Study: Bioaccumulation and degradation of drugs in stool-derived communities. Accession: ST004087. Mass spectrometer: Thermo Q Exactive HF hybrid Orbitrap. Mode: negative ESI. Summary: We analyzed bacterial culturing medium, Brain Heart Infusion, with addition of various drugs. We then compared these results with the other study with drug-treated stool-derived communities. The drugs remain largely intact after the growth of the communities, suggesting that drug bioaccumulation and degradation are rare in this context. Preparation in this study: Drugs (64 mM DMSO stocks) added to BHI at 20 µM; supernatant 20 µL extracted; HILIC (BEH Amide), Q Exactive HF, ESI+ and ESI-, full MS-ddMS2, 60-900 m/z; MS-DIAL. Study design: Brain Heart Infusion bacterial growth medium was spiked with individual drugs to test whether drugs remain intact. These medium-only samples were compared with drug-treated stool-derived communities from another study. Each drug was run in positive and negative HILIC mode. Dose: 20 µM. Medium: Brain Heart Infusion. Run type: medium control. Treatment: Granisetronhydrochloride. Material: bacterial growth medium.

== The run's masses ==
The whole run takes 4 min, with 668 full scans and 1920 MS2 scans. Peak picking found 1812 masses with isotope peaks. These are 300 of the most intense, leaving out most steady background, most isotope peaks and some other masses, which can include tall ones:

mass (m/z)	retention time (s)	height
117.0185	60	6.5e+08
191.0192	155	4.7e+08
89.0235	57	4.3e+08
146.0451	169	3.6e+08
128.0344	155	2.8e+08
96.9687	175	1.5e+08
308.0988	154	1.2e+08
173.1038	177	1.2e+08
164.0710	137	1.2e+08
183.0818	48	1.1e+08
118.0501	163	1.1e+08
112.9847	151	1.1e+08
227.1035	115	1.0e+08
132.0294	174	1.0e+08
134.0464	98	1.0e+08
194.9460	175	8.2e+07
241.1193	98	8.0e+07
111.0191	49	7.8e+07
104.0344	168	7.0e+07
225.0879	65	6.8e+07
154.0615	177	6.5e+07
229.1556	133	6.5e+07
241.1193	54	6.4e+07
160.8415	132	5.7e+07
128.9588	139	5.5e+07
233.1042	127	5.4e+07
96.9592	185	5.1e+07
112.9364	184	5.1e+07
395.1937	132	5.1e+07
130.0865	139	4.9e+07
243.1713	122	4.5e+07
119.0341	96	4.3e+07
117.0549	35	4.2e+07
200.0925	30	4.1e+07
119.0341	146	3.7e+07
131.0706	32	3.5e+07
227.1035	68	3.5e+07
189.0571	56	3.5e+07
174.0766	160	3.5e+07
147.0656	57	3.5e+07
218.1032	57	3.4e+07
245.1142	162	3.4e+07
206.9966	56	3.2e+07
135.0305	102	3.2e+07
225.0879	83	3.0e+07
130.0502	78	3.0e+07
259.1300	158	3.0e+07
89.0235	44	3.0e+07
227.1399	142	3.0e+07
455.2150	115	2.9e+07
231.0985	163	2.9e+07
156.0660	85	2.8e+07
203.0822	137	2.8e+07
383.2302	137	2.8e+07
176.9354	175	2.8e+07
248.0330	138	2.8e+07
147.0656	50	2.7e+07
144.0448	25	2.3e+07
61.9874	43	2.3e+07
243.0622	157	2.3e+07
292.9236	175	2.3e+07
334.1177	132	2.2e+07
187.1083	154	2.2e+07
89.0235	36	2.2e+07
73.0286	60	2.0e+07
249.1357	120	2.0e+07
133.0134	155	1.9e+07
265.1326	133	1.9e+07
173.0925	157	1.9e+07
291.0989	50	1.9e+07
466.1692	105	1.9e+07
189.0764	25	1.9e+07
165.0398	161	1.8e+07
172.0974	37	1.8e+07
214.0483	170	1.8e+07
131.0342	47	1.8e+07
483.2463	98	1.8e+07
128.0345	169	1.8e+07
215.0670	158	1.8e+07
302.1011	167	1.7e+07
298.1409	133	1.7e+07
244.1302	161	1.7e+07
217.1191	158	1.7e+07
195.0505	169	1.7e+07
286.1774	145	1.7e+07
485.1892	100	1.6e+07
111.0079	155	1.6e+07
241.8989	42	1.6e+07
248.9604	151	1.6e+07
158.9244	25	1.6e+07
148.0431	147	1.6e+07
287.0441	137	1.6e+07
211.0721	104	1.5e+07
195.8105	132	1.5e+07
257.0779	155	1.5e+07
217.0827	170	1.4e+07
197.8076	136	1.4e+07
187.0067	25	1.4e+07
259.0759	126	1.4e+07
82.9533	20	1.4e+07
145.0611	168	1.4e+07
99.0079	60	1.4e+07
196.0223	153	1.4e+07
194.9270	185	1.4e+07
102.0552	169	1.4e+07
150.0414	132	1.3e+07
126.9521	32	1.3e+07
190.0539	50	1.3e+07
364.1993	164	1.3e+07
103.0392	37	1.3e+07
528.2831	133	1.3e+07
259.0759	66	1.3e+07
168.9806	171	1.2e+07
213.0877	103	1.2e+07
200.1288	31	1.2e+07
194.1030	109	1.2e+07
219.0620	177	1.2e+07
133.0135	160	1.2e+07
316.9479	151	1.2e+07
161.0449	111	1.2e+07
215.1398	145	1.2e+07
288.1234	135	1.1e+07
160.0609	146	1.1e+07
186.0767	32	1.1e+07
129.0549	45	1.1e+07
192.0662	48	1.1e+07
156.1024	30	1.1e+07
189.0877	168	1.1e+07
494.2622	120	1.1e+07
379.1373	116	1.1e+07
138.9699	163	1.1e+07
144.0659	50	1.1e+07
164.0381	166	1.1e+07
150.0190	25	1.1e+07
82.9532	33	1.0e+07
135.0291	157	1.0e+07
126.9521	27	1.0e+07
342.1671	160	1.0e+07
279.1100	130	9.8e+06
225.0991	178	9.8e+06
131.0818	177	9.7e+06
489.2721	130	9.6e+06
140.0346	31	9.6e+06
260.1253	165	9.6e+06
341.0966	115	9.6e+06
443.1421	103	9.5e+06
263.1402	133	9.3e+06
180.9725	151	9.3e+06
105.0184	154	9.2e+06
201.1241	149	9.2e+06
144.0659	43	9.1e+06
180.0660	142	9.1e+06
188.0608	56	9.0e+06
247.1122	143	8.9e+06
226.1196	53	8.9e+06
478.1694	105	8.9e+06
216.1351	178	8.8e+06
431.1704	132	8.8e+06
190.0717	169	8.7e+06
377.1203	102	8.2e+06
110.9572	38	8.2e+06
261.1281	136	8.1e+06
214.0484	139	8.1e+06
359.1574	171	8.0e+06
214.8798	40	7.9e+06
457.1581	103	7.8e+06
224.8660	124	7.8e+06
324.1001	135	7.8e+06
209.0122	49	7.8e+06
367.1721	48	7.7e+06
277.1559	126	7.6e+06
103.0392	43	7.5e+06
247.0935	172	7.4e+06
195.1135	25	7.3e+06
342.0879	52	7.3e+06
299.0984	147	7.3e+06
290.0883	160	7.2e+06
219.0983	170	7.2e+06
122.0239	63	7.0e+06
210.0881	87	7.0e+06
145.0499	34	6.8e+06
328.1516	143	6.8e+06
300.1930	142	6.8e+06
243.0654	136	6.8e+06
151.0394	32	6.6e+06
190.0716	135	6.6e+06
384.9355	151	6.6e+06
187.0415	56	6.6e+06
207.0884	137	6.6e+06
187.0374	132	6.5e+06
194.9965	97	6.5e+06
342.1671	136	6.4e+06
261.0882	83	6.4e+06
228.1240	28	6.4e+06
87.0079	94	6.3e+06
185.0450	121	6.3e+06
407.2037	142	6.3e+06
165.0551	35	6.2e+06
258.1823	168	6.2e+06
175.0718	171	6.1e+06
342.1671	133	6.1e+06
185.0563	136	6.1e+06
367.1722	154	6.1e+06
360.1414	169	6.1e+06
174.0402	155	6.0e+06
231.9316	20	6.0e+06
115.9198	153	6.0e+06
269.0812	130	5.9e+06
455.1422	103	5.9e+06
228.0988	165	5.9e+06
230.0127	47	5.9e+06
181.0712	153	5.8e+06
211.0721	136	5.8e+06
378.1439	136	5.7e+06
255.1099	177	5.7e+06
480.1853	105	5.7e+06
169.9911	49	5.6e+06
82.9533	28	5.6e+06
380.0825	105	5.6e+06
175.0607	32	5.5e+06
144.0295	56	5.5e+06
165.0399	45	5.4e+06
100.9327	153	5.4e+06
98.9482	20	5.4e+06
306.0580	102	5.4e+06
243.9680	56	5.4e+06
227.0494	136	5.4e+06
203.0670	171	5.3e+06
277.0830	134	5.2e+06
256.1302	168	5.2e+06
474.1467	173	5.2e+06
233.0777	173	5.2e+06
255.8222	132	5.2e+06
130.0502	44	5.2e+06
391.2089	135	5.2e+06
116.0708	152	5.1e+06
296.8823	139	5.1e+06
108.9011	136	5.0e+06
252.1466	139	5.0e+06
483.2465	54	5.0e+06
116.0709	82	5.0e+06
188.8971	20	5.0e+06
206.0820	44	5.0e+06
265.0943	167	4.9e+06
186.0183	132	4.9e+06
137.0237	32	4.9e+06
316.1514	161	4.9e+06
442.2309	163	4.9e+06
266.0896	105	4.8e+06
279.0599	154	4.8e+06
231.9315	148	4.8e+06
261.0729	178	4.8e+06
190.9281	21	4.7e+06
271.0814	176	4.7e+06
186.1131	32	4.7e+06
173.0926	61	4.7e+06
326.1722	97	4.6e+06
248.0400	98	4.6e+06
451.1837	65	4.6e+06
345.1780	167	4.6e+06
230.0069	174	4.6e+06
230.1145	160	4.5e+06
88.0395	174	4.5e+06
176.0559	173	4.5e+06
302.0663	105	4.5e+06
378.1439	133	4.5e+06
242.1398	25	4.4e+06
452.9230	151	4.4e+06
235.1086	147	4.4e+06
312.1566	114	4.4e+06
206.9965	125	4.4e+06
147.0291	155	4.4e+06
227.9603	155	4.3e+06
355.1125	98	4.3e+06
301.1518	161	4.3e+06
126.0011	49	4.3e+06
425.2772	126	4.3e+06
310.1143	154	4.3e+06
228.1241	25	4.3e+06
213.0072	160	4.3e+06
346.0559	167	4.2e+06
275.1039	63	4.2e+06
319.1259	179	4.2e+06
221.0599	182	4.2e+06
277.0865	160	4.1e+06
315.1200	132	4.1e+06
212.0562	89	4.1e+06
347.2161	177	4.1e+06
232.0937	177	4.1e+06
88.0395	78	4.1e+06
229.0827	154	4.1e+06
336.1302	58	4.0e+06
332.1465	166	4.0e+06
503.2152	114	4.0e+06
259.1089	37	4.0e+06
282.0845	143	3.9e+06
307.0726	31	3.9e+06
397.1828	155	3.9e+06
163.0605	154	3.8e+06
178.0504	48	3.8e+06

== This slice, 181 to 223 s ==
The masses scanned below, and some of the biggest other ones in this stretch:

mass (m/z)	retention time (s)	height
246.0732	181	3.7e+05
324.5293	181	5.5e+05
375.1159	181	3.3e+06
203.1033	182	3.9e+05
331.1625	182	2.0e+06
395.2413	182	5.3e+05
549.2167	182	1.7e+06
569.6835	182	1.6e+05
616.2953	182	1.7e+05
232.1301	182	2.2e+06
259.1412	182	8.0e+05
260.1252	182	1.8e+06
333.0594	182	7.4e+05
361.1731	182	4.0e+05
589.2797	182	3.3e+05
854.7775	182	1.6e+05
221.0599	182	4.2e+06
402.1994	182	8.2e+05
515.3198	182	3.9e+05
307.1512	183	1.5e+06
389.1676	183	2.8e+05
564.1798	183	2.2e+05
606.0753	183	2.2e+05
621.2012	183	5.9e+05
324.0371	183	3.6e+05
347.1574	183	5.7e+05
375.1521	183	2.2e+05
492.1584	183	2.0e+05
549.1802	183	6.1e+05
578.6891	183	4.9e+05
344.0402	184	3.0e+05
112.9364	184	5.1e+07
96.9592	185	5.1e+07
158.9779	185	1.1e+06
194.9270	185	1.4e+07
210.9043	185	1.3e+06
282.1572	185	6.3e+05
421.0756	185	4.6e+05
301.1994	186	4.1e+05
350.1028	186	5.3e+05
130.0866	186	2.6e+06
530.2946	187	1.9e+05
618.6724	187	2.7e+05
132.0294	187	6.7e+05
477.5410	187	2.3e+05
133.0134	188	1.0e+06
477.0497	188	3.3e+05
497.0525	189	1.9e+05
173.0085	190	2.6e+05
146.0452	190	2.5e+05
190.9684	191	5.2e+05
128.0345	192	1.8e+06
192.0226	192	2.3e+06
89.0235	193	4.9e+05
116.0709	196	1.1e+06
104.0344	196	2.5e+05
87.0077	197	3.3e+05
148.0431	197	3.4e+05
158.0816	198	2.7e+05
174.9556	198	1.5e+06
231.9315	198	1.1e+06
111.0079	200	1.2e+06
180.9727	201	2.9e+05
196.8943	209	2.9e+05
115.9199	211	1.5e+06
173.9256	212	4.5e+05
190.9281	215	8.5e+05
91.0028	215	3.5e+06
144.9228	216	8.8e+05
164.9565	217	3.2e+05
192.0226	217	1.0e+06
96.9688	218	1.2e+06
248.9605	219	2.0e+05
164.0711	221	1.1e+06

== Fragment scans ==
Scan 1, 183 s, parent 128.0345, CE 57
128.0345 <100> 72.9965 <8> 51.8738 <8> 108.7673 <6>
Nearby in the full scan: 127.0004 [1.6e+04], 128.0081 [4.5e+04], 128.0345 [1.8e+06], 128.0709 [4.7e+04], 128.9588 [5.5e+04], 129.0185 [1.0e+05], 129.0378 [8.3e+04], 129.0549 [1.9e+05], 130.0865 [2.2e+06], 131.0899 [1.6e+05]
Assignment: Ion formula probably C5H6NO3-. This scan alone may not settle the call.

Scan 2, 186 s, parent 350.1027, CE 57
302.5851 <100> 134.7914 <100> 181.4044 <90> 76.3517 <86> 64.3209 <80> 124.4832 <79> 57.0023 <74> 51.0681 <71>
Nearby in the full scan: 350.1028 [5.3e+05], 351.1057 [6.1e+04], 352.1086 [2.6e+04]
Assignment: Ion formula probably C20H16NO5-. This scan alone may not settle the call. Some main peaks are unassigned, so the spectrum may be mixed.

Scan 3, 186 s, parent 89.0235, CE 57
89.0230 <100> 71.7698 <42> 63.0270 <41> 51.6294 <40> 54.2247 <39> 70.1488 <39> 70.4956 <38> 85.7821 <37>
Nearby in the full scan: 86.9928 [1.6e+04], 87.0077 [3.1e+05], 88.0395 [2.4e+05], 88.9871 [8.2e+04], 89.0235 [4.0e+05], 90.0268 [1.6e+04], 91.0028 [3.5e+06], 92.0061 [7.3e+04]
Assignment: Ion formula probably C3H5O3-. May be an in-source fragment. Some main peaks are unassigned, so the spectrum may be mixed.

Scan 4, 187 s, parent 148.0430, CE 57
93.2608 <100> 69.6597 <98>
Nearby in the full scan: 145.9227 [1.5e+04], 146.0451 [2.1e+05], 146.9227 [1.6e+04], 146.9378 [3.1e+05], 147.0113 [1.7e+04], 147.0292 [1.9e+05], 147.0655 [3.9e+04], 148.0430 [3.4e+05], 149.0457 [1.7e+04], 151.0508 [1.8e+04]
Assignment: Ion formula probably C5H8NO4-. The selected precursor is its M+2 isotope peak.

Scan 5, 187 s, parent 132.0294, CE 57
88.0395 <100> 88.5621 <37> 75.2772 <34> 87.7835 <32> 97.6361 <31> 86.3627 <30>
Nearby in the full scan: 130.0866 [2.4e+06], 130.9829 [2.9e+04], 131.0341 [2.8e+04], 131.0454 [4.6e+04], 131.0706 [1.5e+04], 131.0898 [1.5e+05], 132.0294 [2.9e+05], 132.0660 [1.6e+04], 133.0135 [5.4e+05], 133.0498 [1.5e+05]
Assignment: The ion is C4H6NO4-. This scan alone may not settle the call. Some main peaks are unassigned, so the spectrum may be mixed.

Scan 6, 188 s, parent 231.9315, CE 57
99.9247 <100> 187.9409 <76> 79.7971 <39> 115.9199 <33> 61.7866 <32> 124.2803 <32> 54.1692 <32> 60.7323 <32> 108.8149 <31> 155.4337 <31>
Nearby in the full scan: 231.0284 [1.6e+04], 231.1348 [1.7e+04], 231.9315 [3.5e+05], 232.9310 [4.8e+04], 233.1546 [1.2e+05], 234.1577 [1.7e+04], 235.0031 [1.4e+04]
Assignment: Reads as inorganic or metal-containing ion. This scan alone may not settle the call. (p = 0.78)

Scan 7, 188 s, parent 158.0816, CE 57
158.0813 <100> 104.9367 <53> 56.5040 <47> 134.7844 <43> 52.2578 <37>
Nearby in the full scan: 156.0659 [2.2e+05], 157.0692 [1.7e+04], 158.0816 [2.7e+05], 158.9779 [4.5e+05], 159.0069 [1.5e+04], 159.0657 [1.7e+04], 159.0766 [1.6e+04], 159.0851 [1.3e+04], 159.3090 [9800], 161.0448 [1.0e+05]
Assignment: Ion formula probably C7H12NO3-. This scan alone may not settle the call. Some main peaks are unassigned, so the spectrum may be mixed.

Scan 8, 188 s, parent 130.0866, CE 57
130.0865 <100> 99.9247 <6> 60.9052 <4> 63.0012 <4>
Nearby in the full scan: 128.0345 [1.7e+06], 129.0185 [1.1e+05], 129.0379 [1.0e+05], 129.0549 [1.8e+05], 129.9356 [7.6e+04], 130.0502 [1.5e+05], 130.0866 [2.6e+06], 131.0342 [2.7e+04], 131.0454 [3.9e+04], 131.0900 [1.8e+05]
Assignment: Ion formula probably C6H12NO2-.

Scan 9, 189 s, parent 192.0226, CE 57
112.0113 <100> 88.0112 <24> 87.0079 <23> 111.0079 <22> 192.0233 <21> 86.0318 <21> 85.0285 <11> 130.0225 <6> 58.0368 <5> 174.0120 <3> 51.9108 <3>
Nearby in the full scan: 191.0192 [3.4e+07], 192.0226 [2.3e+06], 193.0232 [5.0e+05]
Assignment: The ion is C6H7O7-. The selected precursor is its M+1 isotope peak.

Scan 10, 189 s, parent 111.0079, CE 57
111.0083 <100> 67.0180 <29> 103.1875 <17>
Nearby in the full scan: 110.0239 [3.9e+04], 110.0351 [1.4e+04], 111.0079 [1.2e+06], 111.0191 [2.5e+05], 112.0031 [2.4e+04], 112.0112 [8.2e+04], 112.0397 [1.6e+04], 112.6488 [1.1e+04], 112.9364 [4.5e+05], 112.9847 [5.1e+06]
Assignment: C5H3O3-; most likely C5H4O3 as [M-H]-. No structure assigned. This scan alone may not settle the call. (p = 0.73).
Assigned peaks: m/z 67.0180 C4H3O-; m/z 111.0083 precursor
Ranked candidates for C5H4O3 [M-H]-: 3-Furoic acid, O=C(O)c1ccoc1: 29%; 2-Furoic acid, O=C(O)c1ccco1: 5%; Itaconic anhydride, C=C1CC(=O)OC1=O: 3%; something else: 63%

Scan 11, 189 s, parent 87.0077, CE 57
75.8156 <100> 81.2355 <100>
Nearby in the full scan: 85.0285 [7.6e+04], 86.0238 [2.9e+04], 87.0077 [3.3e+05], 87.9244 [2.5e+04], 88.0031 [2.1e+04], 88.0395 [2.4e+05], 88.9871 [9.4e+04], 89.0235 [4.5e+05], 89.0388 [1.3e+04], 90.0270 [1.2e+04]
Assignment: Ion formula probably C3H3O3-. This ion alone may not settle the call. Some main peaks are unassigned, so the spectrum may be mixed.

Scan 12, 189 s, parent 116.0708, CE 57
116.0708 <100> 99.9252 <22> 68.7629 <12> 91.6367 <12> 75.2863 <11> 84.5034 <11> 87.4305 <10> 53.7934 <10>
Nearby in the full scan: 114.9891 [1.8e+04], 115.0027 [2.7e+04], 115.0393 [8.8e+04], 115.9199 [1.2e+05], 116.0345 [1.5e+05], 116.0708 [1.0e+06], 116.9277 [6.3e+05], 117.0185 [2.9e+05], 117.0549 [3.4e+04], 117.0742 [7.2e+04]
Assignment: The ion is C5H10NO2-. This scan alone may not settle the call.

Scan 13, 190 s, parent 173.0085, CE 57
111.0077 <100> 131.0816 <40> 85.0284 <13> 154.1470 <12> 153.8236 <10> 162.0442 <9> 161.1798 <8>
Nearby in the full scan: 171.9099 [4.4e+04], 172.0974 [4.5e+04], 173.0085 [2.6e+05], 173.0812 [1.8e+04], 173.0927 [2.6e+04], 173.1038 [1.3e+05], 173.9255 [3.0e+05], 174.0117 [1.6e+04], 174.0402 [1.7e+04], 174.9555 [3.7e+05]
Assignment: Ion formula probably C6H5O6-. This scan alone may not settle the call. (p = 0.88).
Assigned peaks: m/z 85.0284 C4H5O2-; m/z 111.0077 C5H3O3-
Ranked candidates: 3,4,5-trihydroxy-2H-pyran-2-carboxylic acid, O=C(O)C1OC=C(O)C(O)=C1O as [M-H]-: 21%; Citric acid, O=C(O)CC(O)(CC(=O)O)C(=O)O as [M-H-H2O]-: 8%; something else: 71%

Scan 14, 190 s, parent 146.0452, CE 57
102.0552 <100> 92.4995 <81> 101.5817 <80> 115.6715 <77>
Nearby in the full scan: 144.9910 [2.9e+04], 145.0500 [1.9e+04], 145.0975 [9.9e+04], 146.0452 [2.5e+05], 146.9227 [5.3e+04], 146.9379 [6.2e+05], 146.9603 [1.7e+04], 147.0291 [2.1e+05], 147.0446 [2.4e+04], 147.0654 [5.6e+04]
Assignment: The ion is C5H8NO4-. This scan alone may not settle the call. Some main peaks are unassigned, so the spectrum may be mixed.

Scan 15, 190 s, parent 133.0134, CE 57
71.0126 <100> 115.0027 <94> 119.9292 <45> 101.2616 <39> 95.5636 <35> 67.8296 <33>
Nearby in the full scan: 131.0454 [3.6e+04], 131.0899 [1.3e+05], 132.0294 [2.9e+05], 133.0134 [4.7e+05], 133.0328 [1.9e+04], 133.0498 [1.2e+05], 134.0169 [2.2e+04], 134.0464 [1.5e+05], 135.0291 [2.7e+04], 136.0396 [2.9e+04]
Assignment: The ion is C4H5O5-. (p = 0.92).
Assigned peaks: m/z 71.0126 C3H3O2-; m/z 115.0027 C4H3O4-

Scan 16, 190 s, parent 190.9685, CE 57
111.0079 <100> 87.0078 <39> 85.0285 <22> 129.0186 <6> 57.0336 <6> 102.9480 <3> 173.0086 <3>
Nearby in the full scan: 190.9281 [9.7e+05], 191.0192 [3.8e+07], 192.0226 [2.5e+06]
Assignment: Unassigned. The spectrum may be mixed.

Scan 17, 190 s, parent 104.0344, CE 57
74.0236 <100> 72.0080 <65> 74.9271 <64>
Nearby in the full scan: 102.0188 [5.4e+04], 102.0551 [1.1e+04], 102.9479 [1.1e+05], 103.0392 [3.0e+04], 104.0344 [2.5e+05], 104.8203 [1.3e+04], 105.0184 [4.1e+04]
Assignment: Likely SERINE, NC(CO)C(=O)O (C3H7NO3, [M-H]-). This scan alone may not settle the call. (p = 0.86).
Assigned peaks: m/z 72.0080 C2H2NO2-; m/z 74.0236 C2H4NO2- glycinate
Ranked candidates for C3H7NO3 [M-H]-: SERINE, NC(CO)C(=O)O: 86%; something else: 14%

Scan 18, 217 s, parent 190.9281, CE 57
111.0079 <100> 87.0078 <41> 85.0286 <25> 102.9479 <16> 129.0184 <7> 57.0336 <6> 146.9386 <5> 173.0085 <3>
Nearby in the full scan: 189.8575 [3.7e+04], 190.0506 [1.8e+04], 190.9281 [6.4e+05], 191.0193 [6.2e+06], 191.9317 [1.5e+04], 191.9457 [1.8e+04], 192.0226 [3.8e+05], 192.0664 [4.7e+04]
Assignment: Reads as inorganic or metal-containing ion. This scan alone may not settle the call. (p = 0.78) The spectrum may be mixed.

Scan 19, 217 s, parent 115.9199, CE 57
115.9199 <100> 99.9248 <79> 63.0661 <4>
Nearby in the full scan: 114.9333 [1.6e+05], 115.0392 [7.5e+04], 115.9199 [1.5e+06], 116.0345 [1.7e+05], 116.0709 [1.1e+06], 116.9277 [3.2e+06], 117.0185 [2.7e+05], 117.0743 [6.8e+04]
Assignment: Reads as inorganic or metal-containing ion. This scan alone may not settle the call. (p = 0.78)

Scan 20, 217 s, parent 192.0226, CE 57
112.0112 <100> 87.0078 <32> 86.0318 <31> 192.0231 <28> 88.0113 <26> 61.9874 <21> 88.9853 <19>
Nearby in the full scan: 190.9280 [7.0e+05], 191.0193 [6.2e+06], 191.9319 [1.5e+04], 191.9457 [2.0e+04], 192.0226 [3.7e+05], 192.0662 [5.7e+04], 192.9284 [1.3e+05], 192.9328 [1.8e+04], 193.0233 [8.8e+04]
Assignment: The ion is C6H7O7-. The selected precursor is its M+1 isotope peak.

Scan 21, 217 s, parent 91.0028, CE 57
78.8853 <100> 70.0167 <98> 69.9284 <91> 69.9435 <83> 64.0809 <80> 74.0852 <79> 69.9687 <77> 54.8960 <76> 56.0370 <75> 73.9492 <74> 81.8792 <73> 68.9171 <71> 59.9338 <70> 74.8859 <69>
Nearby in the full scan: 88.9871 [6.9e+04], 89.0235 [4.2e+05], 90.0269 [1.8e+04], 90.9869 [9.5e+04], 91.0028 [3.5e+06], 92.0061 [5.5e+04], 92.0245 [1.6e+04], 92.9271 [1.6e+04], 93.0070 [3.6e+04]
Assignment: Reads as inorganic or metal-containing ion. (p = 0.65)

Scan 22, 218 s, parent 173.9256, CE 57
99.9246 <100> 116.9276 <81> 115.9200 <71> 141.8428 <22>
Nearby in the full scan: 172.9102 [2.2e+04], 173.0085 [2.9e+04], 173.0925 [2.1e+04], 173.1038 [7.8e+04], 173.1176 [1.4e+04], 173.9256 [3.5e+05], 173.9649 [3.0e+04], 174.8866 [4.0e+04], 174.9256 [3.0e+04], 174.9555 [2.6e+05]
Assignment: Reads as metal adduct ion. (p = 0.86)

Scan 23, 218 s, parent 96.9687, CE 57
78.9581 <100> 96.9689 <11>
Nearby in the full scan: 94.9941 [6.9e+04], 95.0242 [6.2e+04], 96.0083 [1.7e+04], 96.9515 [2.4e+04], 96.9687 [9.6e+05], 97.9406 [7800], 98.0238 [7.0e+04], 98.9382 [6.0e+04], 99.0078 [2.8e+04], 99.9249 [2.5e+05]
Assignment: Ion formula probably CH2ClO3-. This scan alone may not settle the call. (p = 0.79).
Assigned peaks: m/z 78.9581 CClO2-; m/z 96.9689 precursor

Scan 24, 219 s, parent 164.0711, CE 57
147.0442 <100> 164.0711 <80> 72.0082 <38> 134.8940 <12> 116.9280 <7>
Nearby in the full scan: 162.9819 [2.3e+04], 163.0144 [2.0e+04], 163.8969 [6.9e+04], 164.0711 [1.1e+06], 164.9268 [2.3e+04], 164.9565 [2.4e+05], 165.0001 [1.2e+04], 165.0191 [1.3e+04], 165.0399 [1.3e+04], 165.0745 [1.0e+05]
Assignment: Likely Phenylalanine, NC(Cc1ccccc1)C(=O)O (C9H11NO2, [M-H]-). (p = 0.75).
Assigned peaks: m/z 72.0082 C2H2NO2-; m/z 147.0442 C9H7O2-; m/z 164.0711 precursor
Ranked candidates for C9H11NO2 [M-H]-: Phenylalanine, NC(Cc1ccccc1)C(=O)O: 75%; something else: 25%

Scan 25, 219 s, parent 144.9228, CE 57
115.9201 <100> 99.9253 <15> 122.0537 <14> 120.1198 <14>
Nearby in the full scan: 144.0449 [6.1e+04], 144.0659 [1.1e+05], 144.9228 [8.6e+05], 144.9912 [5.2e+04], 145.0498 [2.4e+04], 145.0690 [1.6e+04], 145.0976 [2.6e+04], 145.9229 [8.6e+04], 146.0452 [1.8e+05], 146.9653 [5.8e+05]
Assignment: Reads as inorganic or metal-containing ion. (p = 0.65)

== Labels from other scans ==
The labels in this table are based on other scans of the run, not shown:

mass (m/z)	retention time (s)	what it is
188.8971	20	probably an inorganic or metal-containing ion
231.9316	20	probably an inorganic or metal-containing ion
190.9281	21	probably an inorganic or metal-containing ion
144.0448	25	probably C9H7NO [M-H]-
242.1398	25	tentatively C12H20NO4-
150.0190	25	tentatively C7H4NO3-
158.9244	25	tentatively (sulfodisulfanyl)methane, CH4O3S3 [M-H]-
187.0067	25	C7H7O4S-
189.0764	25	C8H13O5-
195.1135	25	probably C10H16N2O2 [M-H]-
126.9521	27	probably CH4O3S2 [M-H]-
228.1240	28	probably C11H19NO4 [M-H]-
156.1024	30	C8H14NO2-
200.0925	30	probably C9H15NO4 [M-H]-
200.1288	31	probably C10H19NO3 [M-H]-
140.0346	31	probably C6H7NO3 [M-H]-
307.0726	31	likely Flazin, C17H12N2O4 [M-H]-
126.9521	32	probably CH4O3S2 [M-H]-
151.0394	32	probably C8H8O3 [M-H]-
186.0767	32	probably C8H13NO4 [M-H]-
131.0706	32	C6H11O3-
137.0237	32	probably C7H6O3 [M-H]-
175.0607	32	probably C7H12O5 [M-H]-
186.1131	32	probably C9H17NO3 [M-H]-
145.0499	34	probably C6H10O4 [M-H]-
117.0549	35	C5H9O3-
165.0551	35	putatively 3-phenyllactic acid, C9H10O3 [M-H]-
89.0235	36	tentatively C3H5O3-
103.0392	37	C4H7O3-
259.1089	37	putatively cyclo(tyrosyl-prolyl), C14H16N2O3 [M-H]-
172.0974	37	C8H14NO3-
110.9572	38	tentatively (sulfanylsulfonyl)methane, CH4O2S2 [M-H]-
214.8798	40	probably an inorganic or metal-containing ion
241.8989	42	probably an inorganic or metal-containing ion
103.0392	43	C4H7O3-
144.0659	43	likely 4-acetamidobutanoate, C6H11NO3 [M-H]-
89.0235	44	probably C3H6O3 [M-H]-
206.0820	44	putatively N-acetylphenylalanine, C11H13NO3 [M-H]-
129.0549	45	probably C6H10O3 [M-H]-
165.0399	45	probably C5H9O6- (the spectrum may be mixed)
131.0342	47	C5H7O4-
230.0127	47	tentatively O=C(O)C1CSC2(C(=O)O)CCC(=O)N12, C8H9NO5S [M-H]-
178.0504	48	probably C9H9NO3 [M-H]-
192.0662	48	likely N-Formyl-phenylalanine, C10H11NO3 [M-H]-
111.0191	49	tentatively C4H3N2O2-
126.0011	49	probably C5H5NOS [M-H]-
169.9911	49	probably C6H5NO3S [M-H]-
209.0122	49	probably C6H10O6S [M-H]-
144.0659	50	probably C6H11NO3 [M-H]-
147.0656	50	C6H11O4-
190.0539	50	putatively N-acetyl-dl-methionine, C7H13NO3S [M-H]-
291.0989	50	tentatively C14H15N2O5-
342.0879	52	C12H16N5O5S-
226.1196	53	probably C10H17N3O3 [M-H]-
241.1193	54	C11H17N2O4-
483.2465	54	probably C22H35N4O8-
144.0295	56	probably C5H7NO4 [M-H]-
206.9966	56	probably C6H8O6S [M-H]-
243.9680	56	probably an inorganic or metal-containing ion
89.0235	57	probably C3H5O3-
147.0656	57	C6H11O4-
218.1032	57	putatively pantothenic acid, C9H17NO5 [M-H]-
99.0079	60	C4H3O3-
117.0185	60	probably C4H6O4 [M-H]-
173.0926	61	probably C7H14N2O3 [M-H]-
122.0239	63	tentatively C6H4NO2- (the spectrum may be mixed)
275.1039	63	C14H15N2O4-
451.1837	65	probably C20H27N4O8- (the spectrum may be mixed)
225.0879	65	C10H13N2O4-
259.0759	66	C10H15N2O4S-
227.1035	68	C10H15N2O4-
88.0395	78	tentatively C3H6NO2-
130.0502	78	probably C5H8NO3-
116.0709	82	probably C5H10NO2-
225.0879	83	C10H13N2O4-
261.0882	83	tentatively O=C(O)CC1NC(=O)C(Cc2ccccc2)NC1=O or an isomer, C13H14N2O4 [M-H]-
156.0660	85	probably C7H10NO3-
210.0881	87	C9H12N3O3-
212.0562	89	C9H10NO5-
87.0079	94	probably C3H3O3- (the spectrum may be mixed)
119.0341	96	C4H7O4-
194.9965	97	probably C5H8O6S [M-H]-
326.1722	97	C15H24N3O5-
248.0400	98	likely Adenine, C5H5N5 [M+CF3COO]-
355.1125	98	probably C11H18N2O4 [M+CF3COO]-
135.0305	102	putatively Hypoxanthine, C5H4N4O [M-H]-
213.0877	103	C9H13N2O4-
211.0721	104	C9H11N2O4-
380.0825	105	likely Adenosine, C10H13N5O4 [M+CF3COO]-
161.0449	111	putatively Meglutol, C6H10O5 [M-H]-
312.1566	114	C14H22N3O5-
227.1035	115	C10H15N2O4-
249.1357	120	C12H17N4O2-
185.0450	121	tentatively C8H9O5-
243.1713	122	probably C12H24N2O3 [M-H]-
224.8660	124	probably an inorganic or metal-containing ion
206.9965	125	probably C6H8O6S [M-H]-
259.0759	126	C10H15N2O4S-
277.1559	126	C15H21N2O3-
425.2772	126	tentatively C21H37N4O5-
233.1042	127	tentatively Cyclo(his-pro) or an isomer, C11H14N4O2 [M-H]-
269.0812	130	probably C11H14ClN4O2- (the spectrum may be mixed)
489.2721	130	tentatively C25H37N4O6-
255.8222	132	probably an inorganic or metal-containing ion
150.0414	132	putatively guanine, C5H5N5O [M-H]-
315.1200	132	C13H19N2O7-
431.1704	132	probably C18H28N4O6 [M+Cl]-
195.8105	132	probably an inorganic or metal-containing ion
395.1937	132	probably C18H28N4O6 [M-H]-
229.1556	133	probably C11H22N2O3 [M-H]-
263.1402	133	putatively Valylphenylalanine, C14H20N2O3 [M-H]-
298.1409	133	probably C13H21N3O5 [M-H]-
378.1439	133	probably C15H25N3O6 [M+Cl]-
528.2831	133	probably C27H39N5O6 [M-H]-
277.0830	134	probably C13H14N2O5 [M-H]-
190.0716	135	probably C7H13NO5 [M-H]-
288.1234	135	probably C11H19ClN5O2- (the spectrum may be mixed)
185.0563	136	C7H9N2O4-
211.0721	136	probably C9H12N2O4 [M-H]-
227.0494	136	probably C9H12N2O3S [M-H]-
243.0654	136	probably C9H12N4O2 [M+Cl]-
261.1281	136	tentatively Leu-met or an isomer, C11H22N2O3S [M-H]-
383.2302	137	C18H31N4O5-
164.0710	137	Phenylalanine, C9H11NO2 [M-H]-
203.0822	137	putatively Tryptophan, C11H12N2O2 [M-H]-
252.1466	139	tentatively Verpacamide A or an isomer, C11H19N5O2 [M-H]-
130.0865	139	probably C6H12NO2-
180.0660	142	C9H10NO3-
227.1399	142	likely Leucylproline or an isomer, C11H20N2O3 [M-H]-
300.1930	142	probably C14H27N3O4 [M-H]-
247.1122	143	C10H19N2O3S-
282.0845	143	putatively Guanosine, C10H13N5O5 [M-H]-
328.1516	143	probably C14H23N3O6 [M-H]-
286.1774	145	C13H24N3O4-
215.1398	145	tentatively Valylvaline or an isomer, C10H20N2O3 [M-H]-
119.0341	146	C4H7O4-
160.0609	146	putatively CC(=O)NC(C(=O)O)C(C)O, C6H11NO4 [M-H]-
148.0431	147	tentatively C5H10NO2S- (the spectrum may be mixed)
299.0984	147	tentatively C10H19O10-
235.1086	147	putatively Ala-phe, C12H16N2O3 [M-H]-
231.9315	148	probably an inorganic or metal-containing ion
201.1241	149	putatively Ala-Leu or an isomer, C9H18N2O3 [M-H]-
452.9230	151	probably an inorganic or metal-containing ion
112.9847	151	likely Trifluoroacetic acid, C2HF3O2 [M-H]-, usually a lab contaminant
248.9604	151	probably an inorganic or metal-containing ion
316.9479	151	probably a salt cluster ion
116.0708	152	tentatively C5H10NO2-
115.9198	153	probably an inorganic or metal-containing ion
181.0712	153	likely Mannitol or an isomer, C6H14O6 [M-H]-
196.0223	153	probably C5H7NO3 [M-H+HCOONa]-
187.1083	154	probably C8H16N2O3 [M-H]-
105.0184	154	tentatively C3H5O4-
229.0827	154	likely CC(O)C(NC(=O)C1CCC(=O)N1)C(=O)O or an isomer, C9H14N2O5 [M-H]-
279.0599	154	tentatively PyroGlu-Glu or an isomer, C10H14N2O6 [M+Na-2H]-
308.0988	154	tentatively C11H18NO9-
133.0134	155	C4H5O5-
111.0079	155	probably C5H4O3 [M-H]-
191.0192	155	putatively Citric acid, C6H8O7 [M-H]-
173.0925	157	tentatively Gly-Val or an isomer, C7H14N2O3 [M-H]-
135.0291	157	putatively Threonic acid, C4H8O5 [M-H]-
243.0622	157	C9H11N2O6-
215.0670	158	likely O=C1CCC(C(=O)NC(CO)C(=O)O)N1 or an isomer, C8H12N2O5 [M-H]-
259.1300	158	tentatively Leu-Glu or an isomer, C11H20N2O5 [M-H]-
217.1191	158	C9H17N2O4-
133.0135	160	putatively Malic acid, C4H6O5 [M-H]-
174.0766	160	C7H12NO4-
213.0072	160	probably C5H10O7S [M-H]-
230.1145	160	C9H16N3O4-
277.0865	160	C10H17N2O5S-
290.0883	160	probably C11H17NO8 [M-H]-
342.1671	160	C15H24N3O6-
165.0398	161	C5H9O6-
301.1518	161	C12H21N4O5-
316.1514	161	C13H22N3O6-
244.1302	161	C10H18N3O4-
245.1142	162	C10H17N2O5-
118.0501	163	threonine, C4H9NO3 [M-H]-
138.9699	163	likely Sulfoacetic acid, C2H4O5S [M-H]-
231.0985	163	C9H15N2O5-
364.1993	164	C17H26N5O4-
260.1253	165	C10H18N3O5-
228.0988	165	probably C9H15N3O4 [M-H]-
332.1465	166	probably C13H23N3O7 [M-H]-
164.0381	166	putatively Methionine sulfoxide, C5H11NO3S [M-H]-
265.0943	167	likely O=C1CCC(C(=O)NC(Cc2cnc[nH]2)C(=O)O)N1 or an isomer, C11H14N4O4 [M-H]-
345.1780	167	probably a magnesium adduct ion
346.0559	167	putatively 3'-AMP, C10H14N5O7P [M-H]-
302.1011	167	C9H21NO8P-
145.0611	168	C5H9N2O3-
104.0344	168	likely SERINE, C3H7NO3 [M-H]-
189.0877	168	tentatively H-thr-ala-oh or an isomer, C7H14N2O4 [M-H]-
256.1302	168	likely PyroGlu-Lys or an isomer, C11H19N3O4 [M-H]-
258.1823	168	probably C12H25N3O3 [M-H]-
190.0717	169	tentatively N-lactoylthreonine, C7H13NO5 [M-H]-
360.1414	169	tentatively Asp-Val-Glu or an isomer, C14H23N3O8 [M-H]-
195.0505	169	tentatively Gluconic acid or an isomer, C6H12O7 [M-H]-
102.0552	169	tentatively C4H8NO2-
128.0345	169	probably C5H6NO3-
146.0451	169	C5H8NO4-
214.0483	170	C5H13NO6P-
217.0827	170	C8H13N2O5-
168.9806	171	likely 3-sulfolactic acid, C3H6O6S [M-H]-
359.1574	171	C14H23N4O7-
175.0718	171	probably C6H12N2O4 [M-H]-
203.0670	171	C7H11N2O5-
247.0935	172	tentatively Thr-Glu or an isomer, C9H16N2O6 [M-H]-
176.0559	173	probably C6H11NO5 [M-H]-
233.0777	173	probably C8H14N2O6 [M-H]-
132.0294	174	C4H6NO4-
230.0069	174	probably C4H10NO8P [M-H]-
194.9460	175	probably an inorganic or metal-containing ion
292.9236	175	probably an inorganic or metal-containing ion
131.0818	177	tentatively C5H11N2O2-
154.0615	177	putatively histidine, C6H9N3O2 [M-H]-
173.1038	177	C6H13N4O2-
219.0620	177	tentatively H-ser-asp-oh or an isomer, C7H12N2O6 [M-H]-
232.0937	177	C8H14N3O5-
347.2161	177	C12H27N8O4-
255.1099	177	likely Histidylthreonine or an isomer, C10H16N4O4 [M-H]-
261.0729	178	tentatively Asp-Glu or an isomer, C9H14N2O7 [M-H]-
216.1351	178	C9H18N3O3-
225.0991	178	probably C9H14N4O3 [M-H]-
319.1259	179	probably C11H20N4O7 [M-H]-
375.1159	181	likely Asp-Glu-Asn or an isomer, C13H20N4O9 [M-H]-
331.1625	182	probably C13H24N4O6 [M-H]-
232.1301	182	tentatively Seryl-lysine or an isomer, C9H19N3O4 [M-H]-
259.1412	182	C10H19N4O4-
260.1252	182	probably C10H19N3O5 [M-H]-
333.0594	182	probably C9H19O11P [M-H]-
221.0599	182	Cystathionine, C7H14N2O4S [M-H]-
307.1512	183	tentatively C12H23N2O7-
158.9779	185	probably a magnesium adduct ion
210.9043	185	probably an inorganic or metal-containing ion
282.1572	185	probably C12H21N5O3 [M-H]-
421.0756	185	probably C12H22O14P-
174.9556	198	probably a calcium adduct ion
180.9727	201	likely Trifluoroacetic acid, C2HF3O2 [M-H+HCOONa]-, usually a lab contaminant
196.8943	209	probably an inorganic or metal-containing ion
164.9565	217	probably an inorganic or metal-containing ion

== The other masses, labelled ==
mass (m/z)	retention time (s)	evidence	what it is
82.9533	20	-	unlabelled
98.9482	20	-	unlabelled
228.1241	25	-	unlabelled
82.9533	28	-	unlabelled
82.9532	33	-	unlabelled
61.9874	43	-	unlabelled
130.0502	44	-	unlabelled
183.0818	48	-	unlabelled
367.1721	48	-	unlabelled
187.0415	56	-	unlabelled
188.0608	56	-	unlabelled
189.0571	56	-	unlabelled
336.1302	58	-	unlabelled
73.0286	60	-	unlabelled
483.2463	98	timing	probably [2M-H]- of the molecule that gives 355.1125 (C11H18N2O4)
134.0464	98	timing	probably [M-H]- of the molecule that gives 248.0400 (likely Adenine)
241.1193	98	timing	probably [M-H]- of the molecule that gives 355.1125 (C11H18N2O4)
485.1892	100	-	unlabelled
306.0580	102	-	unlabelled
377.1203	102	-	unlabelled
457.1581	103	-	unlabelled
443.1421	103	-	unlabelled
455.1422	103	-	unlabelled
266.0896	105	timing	probably [M-H]- of the molecule that gives 380.0825 (likely Adenosine)
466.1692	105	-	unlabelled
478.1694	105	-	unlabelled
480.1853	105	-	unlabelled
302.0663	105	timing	probably [M+Cl]- of the molecule that gives 380.0825 (likely Adenosine)
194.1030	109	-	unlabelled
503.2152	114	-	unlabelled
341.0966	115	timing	probably [M+CF3COO]- of the molecule that gives 227.1035 (C10H16N2O4)
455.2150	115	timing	probably [2M-H]- of the molecule that gives 227.1035 (C10H16N2O4)
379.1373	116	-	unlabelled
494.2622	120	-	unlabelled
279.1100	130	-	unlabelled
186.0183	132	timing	probably [M+Cl]- of the molecule that gives 150.0414 (putatively guanine)
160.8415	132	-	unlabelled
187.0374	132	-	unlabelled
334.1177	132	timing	probably [M+Cl]- of the molecule that gives 298.1409 (C13H21N3O5)
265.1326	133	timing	probably [M+Cl]- of the molecule that gives 229.1556 (C11H22N2O3)
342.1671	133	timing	probably [M-H]- of the molecule that gives 378.1439 (C15H25N3O6)
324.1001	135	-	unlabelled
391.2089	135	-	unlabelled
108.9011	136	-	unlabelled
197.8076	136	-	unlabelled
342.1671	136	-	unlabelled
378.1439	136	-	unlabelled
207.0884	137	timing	probably [M-H]- of the molecule that gives 243.0654 (C9H12N4O2)
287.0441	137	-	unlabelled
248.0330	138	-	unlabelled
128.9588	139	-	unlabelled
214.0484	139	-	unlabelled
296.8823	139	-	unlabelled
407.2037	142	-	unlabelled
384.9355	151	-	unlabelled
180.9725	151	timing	probably [M-H+HCOONa]- of the molecule that gives 112.9847 (likely Trifluoroacetic acid), usually a lab contaminant
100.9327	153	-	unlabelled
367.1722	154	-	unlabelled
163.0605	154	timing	probably [M-H-H2O]- of the molecule that gives 181.0712 (likely Mannitol or an isomer)
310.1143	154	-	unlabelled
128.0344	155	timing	probably [M-H]- of the molecule that gives 196.0223 (C5H7NO3)
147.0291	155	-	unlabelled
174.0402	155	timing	probably [M+HCOO]- of the molecule that gives 196.0223 (C5H7NO3)
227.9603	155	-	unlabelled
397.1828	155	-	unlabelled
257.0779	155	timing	probably [M-H]- of the molecule that gives 279.0599 (tentatively PyroGlu-Glu or an isomer)
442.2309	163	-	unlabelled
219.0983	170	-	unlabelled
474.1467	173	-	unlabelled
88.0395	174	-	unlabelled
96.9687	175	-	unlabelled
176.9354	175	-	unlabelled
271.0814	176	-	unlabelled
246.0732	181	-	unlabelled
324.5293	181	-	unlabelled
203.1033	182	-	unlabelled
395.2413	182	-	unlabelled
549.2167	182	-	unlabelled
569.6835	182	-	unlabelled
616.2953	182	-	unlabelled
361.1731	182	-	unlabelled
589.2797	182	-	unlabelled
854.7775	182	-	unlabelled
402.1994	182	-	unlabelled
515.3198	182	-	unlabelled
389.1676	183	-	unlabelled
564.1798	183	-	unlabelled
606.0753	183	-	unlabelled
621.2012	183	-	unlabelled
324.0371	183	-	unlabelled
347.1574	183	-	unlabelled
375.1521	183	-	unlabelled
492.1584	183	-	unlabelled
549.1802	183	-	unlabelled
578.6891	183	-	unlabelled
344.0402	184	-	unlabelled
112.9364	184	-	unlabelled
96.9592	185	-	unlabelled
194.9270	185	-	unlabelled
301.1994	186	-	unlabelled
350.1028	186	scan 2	tentatively C20H16NO5- (the spectrum may be mixed)
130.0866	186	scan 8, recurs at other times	tentatively C6H12NO2- (perhaps background, or a peak's tail)
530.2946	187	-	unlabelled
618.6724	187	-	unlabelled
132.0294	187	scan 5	probably C4H6NO4- (the spectrum may be mixed)
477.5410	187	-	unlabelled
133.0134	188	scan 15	C4H5O5-
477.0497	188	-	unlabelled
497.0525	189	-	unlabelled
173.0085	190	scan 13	tentatively C6H5O6-
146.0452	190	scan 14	probably C5H8NO4- (the spectrum may be mixed)
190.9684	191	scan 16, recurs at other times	unlabelled (perhaps background, or a peak's tail)
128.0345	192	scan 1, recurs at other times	tentatively C5H6NO3- (perhaps background, or a peak's tail)
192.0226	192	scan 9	perhaps an isotope peak of C6H7O7-
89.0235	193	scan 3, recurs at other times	tentatively C3H5O3- (the spectrum may be mixed) (perhaps background, or a peak's tail)
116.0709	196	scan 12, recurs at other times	probably C5H10NO2- (perhaps background, or a peak's tail)
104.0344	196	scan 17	likely SERINE, C3H7NO3 [M-H]-
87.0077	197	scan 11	tentatively C3H3O3- (the spectrum may be mixed)
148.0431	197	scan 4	perhaps an isotope peak of C5H8NO4-
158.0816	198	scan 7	tentatively C7H12NO3- (the spectrum may be mixed)
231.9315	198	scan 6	probably an inorganic or metal-containing ion
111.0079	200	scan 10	probably C5H4O3 [M-H]-
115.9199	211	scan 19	probably an inorganic or metal-containing ion
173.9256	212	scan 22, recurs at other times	probably a metal adduct ion (perhaps background, or a peak's tail)
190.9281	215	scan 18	probably an inorganic or metal-containing ion
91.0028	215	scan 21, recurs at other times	probably an inorganic or metal-containing ion (perhaps background, or a peak's tail)
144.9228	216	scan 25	probably an inorganic or metal-containing ion
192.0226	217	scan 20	perhaps an isotope peak of C6H7O7-
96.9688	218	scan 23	tentatively CH2ClO3-
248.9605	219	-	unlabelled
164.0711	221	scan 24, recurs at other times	likely Phenylalanine, C9H11NO2 [M-H]- (perhaps background, or a peak's tail)

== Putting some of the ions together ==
- At 98 s, 2 masses probably come from one molecule, likely Adenine (C5H5N5): 248.0400 [M+CF3COO]- and 134.0464 [M-H]-.
- At 98 s, 3 masses probably come from one molecule, C11H18N2O4: 355.1125 [M+CF3COO]-, 241.1193 [M-H]- and 483.2463 [2M-H]-.
- At 105 s, 3 masses probably come from one molecule, likely Adenosine (C10H13N5O4): 380.0825 [M+CF3COO]-, 266.0896 [M-H]- and 302.0663 [M+Cl]-.
- At 115 s, 3 masses probably come from one molecule, C10H16N2O4: 227.1035 [M-H]-, 341.0966 [M+CF3COO]- and 455.2150 [2M-H]-.
- At 132 s, 2 masses probably come from one molecule, putatively guanine (C5H5N5O): 150.0414 [M-H]- and 186.0183 [M+Cl]-.
- At 133 s, 2 masses probably come from one molecule, C11H22N2O3: 229.1556 [M-H]- and 265.1326 [M+Cl]-.
- At 133 s, 2 masses probably come from one molecule, C13H21N3O5: 298.1409 [M-H]- and 334.1177 [M+Cl]-.
- At 133 s, 2 masses probably come from one molecule, C15H25N3O6: 378.1439 [M+Cl]- and 342.1671 [M-H]-.
- At 136 s, 2 masses probably come from one molecule, C9H12N4O2: 243.0654 [M+Cl]- and 207.0884 [M-H]-.
- At 151 s, 2 masses probably come from one molecule, likely Trifluoroacetic acid (C2HF3O2), usually a lab contaminant: 112.9847 [M-H]- and 180.9725 [M-H+HCOONa]-.
- At 153 s, 2 masses probably come from one molecule, likely Mannitol or an isomer (C6H14O6): 181.0712 [M-H]- and 163.0605 [M-H-H2O]-.
- At 153 s, 3 masses probably come from one molecule, C5H7NO3: 196.0223 [M-H+HCOONa]-, 128.0344 [M-H]- and 174.0402 [M+HCOO]-.
- At 154 s, 2 masses probably come from one molecule, tentatively PyroGlu-Glu or an isomer (C10H14N2O6): 279.0599 [M+Na-2H]- and 257.0779 [M-H]-.